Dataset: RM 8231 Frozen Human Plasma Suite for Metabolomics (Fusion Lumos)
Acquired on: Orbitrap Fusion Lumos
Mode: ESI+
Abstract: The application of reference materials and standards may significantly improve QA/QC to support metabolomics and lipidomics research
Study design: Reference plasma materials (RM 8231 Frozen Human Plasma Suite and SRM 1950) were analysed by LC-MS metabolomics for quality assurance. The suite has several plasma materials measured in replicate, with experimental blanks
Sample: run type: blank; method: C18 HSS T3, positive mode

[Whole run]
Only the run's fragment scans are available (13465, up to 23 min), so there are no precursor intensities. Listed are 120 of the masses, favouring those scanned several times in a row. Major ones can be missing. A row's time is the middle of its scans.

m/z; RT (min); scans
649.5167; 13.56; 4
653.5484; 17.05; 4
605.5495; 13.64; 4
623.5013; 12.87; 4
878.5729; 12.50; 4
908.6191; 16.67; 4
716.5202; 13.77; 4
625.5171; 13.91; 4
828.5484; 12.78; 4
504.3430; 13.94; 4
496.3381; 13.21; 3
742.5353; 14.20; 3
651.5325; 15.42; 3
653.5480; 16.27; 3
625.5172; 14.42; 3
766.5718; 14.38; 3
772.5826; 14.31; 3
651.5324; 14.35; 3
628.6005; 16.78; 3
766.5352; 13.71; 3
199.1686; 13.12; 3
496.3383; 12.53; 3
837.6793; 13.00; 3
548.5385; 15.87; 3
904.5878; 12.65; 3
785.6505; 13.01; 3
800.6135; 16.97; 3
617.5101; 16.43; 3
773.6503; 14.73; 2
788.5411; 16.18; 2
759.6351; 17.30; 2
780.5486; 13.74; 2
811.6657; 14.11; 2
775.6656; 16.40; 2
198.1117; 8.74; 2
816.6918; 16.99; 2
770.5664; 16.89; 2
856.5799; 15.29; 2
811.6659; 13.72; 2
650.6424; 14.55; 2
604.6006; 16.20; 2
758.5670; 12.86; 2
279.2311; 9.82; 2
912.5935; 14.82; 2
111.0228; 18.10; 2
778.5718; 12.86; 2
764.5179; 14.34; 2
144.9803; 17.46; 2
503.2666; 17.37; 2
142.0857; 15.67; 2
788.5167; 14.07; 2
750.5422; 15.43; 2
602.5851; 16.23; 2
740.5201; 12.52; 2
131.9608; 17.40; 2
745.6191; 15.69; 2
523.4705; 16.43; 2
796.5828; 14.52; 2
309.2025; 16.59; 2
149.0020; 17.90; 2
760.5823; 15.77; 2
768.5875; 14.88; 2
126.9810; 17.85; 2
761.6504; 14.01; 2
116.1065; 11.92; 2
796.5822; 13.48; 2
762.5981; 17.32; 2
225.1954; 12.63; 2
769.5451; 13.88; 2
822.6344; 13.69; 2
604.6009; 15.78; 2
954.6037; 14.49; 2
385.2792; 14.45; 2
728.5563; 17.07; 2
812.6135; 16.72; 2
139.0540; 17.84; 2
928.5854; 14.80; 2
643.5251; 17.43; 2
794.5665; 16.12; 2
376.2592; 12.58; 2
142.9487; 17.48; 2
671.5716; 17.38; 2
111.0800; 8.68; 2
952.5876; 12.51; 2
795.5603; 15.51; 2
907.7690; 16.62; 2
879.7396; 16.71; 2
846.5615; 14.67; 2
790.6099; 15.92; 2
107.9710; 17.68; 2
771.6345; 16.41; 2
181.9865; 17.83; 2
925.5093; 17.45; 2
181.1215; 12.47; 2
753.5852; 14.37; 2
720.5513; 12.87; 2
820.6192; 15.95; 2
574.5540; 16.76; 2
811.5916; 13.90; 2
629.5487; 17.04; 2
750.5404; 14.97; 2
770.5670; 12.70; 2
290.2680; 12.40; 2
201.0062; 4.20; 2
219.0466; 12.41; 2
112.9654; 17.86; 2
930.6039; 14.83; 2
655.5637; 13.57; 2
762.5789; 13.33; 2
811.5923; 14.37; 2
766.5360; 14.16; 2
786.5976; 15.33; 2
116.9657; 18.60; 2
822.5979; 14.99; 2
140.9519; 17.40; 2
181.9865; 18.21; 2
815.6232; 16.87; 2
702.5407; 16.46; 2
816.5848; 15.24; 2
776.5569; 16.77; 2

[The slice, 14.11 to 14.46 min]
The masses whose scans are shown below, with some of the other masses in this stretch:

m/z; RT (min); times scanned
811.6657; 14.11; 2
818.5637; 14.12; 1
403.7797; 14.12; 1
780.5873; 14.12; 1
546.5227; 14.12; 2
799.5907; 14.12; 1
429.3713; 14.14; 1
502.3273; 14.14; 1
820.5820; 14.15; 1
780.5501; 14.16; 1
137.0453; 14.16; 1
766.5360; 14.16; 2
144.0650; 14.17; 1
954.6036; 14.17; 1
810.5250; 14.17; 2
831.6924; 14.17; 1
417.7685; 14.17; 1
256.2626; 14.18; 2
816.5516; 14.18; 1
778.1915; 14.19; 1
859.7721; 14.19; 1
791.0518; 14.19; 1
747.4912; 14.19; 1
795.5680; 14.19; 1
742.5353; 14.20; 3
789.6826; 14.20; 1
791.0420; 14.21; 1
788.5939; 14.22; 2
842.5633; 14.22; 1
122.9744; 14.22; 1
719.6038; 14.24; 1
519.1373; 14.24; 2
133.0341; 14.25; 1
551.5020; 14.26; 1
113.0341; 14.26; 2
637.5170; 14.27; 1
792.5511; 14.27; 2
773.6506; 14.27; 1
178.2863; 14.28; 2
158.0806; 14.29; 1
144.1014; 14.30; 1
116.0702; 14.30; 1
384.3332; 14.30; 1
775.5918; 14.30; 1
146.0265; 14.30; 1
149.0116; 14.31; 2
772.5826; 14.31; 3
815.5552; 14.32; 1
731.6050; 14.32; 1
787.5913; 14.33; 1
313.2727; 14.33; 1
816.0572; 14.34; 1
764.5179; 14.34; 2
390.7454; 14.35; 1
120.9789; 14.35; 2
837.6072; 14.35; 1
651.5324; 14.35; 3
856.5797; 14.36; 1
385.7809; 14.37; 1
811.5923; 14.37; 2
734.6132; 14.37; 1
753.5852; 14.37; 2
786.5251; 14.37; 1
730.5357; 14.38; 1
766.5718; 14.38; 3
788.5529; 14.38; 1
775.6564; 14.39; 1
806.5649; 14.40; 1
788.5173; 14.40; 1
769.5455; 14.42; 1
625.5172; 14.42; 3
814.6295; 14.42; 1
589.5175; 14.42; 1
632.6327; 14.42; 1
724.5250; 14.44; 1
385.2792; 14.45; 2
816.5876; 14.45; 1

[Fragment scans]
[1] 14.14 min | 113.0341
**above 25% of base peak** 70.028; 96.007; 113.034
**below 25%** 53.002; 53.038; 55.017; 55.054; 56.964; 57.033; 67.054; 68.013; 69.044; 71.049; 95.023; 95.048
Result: Likely Uracil, O=c1cc[nH]c(=O)[nH]1 or a close isomer (C4H4N2O2, [M+H]+).
Candidates for C4H4N2O2 [M+H]+, with the chance of each: Uracil, O=c1cc[nH]c(=O)[nH]1 0.41 | not listed 0.59
Peak assignments: 113.034 precursor | 96.007 C4H2NO2+ | 95.023 C4H3N2O+ | 70.028 C3H4NO+ | 69.044 C3H5N2+ | 68.013 C3H2NO+

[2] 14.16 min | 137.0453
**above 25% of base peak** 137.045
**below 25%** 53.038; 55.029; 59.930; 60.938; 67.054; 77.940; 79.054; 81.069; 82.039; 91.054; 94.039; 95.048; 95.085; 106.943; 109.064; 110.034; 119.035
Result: C5H5N4O+; most likely C5H4N4O as [M+H]+. No structure assigned.

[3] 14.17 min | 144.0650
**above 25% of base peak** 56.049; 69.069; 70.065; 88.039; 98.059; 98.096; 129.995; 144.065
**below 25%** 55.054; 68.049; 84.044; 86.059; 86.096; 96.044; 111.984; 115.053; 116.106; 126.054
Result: Ion formula C6H10NO3+; adduct and structure open.
Peak assignments: 144.065 precursor | 126.054 C6H8NO2+ | 98.059 C5H8NO+ | 96.044 C5H6NO+ | 88.039 C3H6NO2+ | 86.059 C4H8NO+ | 84.044 C4H6NO+ | 70.065 C4H8N+ | 69.069 C5H9+ | 68.049 C4H6N+ | 56.049 C3H6N+ | 55.054 C4H7+

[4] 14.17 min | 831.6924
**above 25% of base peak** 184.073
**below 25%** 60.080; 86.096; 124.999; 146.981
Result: Ion formula probably C47H96N2O7P+. This ion alone may not settle the call.
Peak assignments: 184.073 C5H15NO4P+ | 124.999 C2H6O4P+ | 86.096 C5H12N+

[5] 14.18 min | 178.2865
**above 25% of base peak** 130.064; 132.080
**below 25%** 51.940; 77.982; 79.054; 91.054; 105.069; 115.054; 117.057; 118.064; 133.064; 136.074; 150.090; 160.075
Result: Not annotated.

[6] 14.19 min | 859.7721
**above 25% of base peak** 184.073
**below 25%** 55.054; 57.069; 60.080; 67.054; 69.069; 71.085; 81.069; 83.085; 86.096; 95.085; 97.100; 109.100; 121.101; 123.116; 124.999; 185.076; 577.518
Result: Low-mass fragments fit 123.116 C9H15+, 121.101 C9H13+, 109.100 C8H13+, 97.100 C7H13+, 95.085 C7H11+, 86.096 C5H12N+, 83.085 C6H11+, 81.069 C6H9+, 71.085 C5H11+, 69.069 C5H9+, 67.054 C5H7+, 57.069 C4H9+, 55.054 C4H7+.

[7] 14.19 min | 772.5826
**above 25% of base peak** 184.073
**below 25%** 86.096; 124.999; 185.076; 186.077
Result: Ion formula C43H83NO8P+; adduct and structure open. Class: Glycerophospholipids.
Peak assignments: 184.073 C5H15NO4P+ | 124.999 C2H6O4P+ | 86.096 C5H12N+

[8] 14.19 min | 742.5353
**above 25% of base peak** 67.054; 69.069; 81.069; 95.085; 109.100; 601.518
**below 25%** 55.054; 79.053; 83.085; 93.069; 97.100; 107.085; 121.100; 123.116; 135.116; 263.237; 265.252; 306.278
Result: Lipid: PE 36:3 (C41H76NO8P, [M+H]+).
Peak assignments: 265.252 C18H33O+ | 135.116 C10H15+ | 123.116 C9H15+ | 121.100 C9H13+ | 109.100 C8H13+ | 107.085 C8H11+ | 97.100 C7H13+ | 95.085 C7H11+ | 93.069 C7H9+ | 83.085 C6H11+ | 81.069 C6H9+ | 79.053 C6H7+ | 69.069 C5H9+ | 67.054 C5H7+ | 55.054 C4H7+

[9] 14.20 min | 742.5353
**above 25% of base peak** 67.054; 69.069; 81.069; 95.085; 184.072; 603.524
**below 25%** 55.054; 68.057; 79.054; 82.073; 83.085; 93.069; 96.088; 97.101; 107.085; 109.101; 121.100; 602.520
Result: Ion formula C41H77NO8P+; adduct and structure open. Class: Glycerophospholipids.
Peak assignments: 184.072 C5H15NO4P+ | 121.100 C9H13+ | 109.101 C8H13+ | 107.085 C8H11+ | 97.101 C7H13+ | 95.085 C7H11+ | 93.069 C7H9+ | 83.085 C6H11+ | 81.069 C6H9+ | 79.054 C6H7+ | 69.069 C5H9+ | 67.054 C5H7+ | 55.054 C4H7+

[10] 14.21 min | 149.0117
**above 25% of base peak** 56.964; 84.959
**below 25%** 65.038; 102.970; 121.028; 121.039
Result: Likely calcium adduct ion: CaC3H9O4+. This scan alone may not settle the call.

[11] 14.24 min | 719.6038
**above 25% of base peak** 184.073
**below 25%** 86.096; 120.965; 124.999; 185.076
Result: Lipid: SM 35:0;O2 (C40H83N2O6P, [M+H]+).
Peak assignments: 184.073 C5H15NO4P+ | 124.999 C2H6O4P+ | 86.096 C5H12N+

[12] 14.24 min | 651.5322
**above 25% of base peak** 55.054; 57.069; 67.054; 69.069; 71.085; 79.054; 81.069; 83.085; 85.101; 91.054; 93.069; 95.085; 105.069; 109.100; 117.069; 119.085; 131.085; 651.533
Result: Ion formula probably C43H71O4+.
Peak assignments: 651.533 precursor | 131.085 C10H11+ | 119.085 C9H11+ | 117.069 C9H9+ | 109.100 C8H13+ | 105.069 C8H9+ | 95.085 C7H11+ | 93.069 C7H9+ | 91.054 C7H7+ | 85.101 C6H13+ | 83.085 C6H11+ | 81.069 C6H9+ | 79.054 C6H7+ | 71.085 C5H11+ | 69.069 C5H9+ | 67.054 C5H7+ | 57.069 C4H9+ | 55.054 C4H7+

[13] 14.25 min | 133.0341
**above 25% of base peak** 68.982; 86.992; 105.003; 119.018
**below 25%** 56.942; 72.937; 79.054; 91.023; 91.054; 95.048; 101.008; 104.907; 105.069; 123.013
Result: Likely magnesium adduct ion: MgC3H9O4+.

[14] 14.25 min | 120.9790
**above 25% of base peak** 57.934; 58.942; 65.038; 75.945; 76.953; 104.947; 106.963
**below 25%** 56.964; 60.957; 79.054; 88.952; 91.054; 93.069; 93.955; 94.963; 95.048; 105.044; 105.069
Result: Reads as inorganic or metal-containing ion.

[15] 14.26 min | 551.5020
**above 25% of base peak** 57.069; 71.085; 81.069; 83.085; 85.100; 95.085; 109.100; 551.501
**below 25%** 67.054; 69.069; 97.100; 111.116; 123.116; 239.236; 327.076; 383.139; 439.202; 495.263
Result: Ion formula probably C35H67O4+.
Peak assignments: 551.501 precursor | 239.236 C16H31O+ | 123.116 C9H15+ | 111.116 C8H15+ | 109.100 C8H13+ | 97.100 C7H13+ | 95.085 C7H11+ | 85.100 C6H13+ | 83.085 C6H11+ | 81.069 C6H9+ | 71.085 C5H11+ | 69.069 C5H9+ | 67.054 C5H7+ | 57.069 C4H9+

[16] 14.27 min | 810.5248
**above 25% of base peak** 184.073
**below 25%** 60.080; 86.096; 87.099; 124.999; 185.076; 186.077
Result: Ion formula C44H77NO10P+; adduct and structure open.
Candidates, with the chance of each: CCCCCCCCCCCCCCCC(=O)OCC(COP(=O)([O-])OCC[N+](C)(C)C)OC(=O)CCCC=CCC1C=CC(=O)C1=CC1OC1CCCCC as [M+H]+ 0.10 | CCCCCC(=O)C=CC=CCCCCCCCC(=O)OCC(COP(=O)(O)OCC[N+](C)(C)C)OC(=O)CCCCCCCCc1oc(CCC)c(C)c1C as [M+H]+ 0.09 | CCC=CCC(O)C=CC=CCCCCCCCC(=O)OC(COC(=O)CCCCCCCCc1oc(CCC)c(C)c1C)COP(=O)(O)OCC[N+](C)(C)C as [M+H]+ 0.07 | CCC=CCC=CC=CC(O)CCCCCCCC(=O)OC(COC(=O)CCCCCCCCc1oc(CCC)c(C)c1C)COP(=O)(O)OCC[N+](C)(C)C as [M+H]+ 0.07 | CCCCCC=CC=CC(=O)CCCCCCCC(=O)OCC(COP(=O)(O)OCC[N+](C)(C)C)OC(=O)CCCCCCCCc1oc(CCC)c(C)c1C as [M+H]+ 0.07 | not listed 0.60
Peak assignments: 184.073 C5H15NO4P+ | 124.999 C2H6O4P+ | 86.096 C5H12N+ | 60.080 C3H10N+

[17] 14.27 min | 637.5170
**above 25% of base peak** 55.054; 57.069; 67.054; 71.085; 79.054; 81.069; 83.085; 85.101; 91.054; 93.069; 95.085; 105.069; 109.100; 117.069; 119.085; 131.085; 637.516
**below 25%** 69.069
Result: Ion formula probably C42H69O4+.
Peak assignments: 637.516 precursor | 131.085 C10H11+ | 119.085 C9H11+ | 117.069 C9H9+ | 109.100 C8H13+ | 105.069 C8H9+ | 95.085 C7H11+ | 93.069 C7H9+ | 91.054 C7H7+ | 85.101 C6H13+ | 83.085 C6H11+ | 81.069 C6H9+ | 79.054 C6H7+ | 71.085 C5H11+ | 69.069 C5H9+ | 67.054 C5H7+ | 57.069 C4H9+ | 55.054 C4H7+

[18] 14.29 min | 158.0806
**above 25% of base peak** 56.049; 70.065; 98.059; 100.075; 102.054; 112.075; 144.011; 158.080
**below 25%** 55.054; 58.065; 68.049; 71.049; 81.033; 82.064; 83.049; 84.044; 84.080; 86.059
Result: C7H12NO3+; most likely C7H11NO3 as [M+H]+. No structure assigned.
Candidates for C7H11NO3 [M+H]+, with the chance of each: N,N-bis(oxiran-2-ylmethyl)formamide, O=CN(CC1CO1)CC1CO1 0.08 | 6,7,9,9a-tetrahydro-1H-[1,4]oxazino[3,4-c][1,4]oxazin-4-one, O=C1COCC2COCCN12 0.03 | not listed 0.89
Peak assignments: 158.080 precursor | 112.075 C6H10NO+ | 102.054 C4H8NO2+ | 100.075 C5H10NO+ | 98.059 C5H8NO+ | 86.059 C4H8NO+ | 84.080 C5H10N+ | 84.044 C4H6NO+ | 83.049 C5H7O+ | 82.064 C5H8N+ | 81.033 C5H5O+ | 71.049 C4H7O+ | 70.065 C4H8N+ | 68.049 C4H6N+ | 58.065 C3H8N+ | 56.049 C3H6N+ | 55.054 C4H7+

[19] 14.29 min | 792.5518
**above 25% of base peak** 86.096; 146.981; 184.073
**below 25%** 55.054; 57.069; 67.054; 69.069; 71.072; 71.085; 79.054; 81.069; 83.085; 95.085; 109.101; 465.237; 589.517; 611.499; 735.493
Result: Ion formula probably C43H80NNaO8P+.
Peak assignments: 611.499 C40H67O4+ | 589.517 C38H69O4+ | 146.981 C2H5NaO4P+ | 109.101 C8H13+ | 95.085 C7H11+ | 86.096 C5H12N+ | 83.085 C6H11+ | 81.069 C6H9+ | 71.085 C5H11+ | 69.069 C5H9+ | 67.054 C5H7+ | 57.069 C4H9+ | 55.054 C4H7+

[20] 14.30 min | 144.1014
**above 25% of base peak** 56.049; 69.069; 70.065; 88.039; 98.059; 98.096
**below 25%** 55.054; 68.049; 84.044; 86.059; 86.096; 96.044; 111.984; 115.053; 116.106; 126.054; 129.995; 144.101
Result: Ion formula C7H14NO2+; adduct and structure open.
Peak assignments: 144.101 precursor | 116.106 C6H14NO+ | 98.096 C6H12N+ | 98.059 C5H8NO+ | 96.044 C5H6NO+ | 88.039 C3H6NO2+ | 86.096 C5H12N+ | 86.059 C4H8NO+ | 84.044 C4H6NO+ | 70.065 C4H8N+ | 69.069 C5H9+ | 68.049 C4H6N+ | 56.049 C3H6N+ | 55.054 C4H7+

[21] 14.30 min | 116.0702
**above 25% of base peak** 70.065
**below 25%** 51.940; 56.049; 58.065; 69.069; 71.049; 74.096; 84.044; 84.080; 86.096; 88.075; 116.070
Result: Tentatively Proline, O=C(O)C1CCCN1 (C5H9NO2, [M+H]+). Class: Carboxylic acids and derivatives.
Candidates for C5H9NO2 [M+H]+, with the chance of each: Proline, O=C(O)C1CCCN1 0.69 | not listed 0.31
Peak assignments: 116.070 precursor | 88.075 C4H10NO+ | 84.044 C4H6NO+ | 71.049 C4H7O+ | 70.065 C4H8N+ | 58.065 C3H8N+ | 56.049 C3H6N+

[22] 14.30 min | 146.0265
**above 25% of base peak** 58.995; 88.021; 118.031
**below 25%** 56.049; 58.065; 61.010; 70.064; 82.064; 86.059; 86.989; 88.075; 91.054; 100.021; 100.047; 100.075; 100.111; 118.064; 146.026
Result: C5H8NO2S+; most likely C5H7NO2S as [M+H]+. No structure assigned.
Candidates for C5H7NO2S [M+H]+, with the chance of each: 2-oxo-2-(1,3-thiazolidin-4-yl)acetaldehyde, O=CC(=O)C1CSCN1 0.06 | 2-oxo-2-(1,3-thiazolidin-5-yl)acetaldehyde, O=CC(=O)C1CNCS1 0.06 | not listed 0.88
Peak assignments: 146.026 precursor | 118.031 C4H8NOS+ | 100.021 C4H6NS+ | 88.021 C3H6NS+ | 86.989 C3H3OS+ | 86.059 C4H8NO+ | 82.064 C5H8N+ | 70.064 C4H8N+ | 61.010 C2H5S+ | 58.995 C2H3S+ | 58.065 C3H8N+ | 56.049 C3H6N+

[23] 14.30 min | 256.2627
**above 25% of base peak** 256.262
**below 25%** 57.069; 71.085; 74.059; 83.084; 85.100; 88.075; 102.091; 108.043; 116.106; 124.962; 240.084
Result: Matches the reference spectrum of Palmitamide. Formula C16H33NO, ion [M+H]+, structure CCCCCCCCCCCCCCCC(N)=O. Shorthand FA 16:0 amide. Chain, branch and double-bond positions are not determined.
Peak assignments: 256.262 precursor | 116.106 C6H14NO+ | 102.091 C5H12NO+ | 88.075 C4H10NO+ | 85.100 C6H13+ | 83.084 C6H11+ | 74.059 C3H8NO+ | 71.085 C5H11+ | 57.069 C4H9+

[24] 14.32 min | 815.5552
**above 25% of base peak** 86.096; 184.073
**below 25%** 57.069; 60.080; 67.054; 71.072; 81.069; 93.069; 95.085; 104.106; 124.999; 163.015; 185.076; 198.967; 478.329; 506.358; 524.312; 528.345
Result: Low-mass fragments fit 104.106 C5H14NO+, 86.096 C5H12N+, 67.054 C5H7+.

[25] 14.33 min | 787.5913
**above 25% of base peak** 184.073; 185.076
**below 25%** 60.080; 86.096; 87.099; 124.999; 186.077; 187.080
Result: Ion formula probably C41H85N2NaO8P+. This ion alone may not settle the call.
Peak assignments: 86.096 C5H12N+

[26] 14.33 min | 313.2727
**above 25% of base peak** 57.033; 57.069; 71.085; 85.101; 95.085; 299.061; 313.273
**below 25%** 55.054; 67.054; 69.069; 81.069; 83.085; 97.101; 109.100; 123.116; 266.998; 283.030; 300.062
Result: Tentatively the lipid MG 16:0 (C19H38O4, [M+H-H2O]+).
Peak assignments: 313.273 precursor | 123.116 C9H15+ | 109.100 C8H13+ | 97.101 C7H13+ | 95.085 C7H11+ | 85.101 C6H13+ | 83.085 C6H11+ | 81.069 C6H9+ | 71.085 C5H11+ | 69.069 C5H9+ | 67.054 C5H7+ | 57.069 C4H9+ | 57.033 C3H5O+ | 55.054 C4H7+

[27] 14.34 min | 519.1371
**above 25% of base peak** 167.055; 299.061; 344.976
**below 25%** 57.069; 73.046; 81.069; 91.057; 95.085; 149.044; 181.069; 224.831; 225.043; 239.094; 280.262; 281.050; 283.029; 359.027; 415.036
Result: Low-mass fragments fit 149.044 C5H9O5+, 81.069 C6H9+.

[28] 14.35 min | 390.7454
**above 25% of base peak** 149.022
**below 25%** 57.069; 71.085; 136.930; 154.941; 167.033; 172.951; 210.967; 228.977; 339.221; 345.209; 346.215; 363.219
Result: Low-mass fragments fit 71.085 C5H11+, 57.069 C4H9+.

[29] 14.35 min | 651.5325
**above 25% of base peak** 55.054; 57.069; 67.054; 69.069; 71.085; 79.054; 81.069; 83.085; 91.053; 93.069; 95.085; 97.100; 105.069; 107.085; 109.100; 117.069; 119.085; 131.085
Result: Ion formula probably C43H71O4+.
Peak assignments: 131.085 C10H11+ | 119.085 C9H11+ | 117.069 C9H9+ | 109.100 C8H13+ | 107.085 C8H11+ | 105.069 C8H9+ | 97.100 C7H13+ | 95.085 C7H11+ | 93.069 C7H9+ | 91.053 C7H7+ | 83.085 C6H11+ | 81.069 C6H9+ | 79.054 C6H7+ | 71.085 C5H11+ | 69.069 C5H9+ | 67.054 C5H7+ | 57.069 C4H9+ | 55.054 C4H7+

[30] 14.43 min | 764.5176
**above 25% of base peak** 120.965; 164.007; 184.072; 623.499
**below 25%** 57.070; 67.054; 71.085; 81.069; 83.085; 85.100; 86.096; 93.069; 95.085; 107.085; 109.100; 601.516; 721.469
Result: Ion formula C41H76NNaO8P+; adduct and structure open. Class: Glycerophospholipids. This ion alone may not settle the call.
Peak assignments: 601.516 C39H69O4+ | 164.007 C2H8NNaO4P+ | 109.100 C8H13+ | 107.085 C8H11+ | 95.085 C7H11+ | 93.069 C7H9+ | 86.096 C5H12N+ | 85.100 C6H13+ | 83.085 C6H11+ | 81.069 C6H9+ | 71.085 C5H11+ | 67.054 C5H7+ | 57.070 C4H9+

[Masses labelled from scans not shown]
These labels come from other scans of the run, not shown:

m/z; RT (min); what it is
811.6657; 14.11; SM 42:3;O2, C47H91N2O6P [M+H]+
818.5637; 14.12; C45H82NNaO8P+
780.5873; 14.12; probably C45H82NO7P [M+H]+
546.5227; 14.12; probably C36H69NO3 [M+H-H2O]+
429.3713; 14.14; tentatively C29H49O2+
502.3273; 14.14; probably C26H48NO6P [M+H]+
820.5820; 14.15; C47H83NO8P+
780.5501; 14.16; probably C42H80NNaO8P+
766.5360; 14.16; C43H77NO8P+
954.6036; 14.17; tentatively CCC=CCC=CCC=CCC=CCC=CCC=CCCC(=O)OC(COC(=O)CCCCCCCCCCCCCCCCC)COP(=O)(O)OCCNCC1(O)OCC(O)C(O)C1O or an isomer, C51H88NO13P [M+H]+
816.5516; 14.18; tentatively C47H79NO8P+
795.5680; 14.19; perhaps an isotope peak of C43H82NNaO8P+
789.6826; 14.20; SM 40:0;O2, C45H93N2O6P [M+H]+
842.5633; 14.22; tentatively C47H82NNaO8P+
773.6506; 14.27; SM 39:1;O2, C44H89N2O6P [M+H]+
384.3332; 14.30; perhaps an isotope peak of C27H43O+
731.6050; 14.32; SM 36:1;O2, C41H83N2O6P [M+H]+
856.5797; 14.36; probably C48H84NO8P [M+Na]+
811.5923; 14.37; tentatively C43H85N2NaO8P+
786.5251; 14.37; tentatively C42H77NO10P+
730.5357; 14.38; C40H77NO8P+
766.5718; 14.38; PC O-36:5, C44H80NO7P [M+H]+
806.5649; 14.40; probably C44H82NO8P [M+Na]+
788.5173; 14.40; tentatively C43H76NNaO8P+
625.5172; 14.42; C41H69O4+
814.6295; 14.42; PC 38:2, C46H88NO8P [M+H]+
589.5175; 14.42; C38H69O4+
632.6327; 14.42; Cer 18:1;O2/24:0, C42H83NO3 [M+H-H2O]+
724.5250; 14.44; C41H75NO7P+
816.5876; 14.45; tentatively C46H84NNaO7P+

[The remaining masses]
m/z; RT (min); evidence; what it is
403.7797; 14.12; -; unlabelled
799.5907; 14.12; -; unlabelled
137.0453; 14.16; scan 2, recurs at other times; probably C5H4N4O [M+H]+ (perhaps background, or a peak's tail)
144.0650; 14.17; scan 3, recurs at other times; C6H10NO3+ (perhaps background, or a peak's tail)
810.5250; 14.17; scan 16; C44H77NO10P+
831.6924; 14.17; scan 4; tentatively C47H96N2O7P+
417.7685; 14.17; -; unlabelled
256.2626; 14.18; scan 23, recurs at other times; putatively Palmitamide or an isomer, C16H33NO [M+H]+, usually a lab contaminant (perhaps background, or a peak's tail)
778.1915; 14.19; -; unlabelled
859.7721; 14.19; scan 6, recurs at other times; unlabelled (perhaps background, or a peak's tail)
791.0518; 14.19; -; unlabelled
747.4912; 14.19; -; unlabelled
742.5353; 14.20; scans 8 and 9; PE 36:3, C41H76NO8P [M+H]+
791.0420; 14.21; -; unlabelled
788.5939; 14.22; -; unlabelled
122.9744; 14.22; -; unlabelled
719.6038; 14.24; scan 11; SM 35:0;O2, C40H83N2O6P [M+H]+
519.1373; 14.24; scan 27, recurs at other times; unlabelled (perhaps background, or a peak's tail)
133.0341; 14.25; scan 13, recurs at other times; probably a magnesium adduct ion (perhaps background, or a peak's tail)
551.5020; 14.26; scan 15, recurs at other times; tentatively C35H67O4+ (perhaps background, or a peak's tail)
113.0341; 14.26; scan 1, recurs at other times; likely Uracil or an isomer, C4H4N2O2 [M+H]+ (perhaps background, or a peak's tail)
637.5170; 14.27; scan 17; tentatively C42H69O4+
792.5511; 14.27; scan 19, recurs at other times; tentatively C43H80NNaO8P+ (perhaps background, or a peak's tail)
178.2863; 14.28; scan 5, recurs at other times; unlabelled (perhaps background, or a peak's tail)
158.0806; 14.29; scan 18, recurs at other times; probably C7H11NO3 [M+H]+ (perhaps background, or a peak's tail)
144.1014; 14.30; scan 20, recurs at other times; C7H14NO2+ (perhaps background, or a peak's tail)
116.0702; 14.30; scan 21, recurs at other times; tentatively Proline, C5H9NO2 [M+H]+ (perhaps background, or a peak's tail)
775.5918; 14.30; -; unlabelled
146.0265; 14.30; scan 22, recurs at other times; probably C5H7NO2S [M+H]+ (perhaps background, or a peak's tail)
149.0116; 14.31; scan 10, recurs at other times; probably a calcium adduct ion (perhaps background, or a peak's tail)
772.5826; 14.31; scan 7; C43H83NO8P+
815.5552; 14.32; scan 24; unlabelled
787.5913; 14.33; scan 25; tentatively C41H85N2NaO8P+
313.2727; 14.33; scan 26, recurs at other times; tentatively MG 16:0, C19H38O4 [M+H-H2O]+ (perhaps background, or a peak's tail)
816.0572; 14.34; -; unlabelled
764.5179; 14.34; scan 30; probably C41H76NNaO8P+
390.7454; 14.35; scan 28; unlabelled
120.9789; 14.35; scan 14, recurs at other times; probably an inorganic or metal-containing ion (perhaps background, or a peak's tail)
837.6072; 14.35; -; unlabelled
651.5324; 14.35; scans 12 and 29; tentatively C43H71O4+
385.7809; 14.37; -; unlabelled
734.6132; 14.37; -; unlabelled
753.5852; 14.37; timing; probably [M+Na]+ of the molecule that gives 731.6050 (SM 36:1;O2)
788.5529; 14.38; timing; probably [M+Na]+ of the molecule that gives 766.5718 (PC O-36:5)
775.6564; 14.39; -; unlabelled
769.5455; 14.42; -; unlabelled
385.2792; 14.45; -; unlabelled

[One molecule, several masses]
- At 14.32 min, 2 masses probably come from one molecule, SM 36:1;O2 (C41H83N2O6P): 731.6050 [M+H]+ and 753.5852 [M+Na]+.
- At 14.38 min, 2 masses probably come from one molecule, PC O-36:5 (C44H80NO7P): 766.5718 [M+H]+ and 788.5529 [M+Na]+.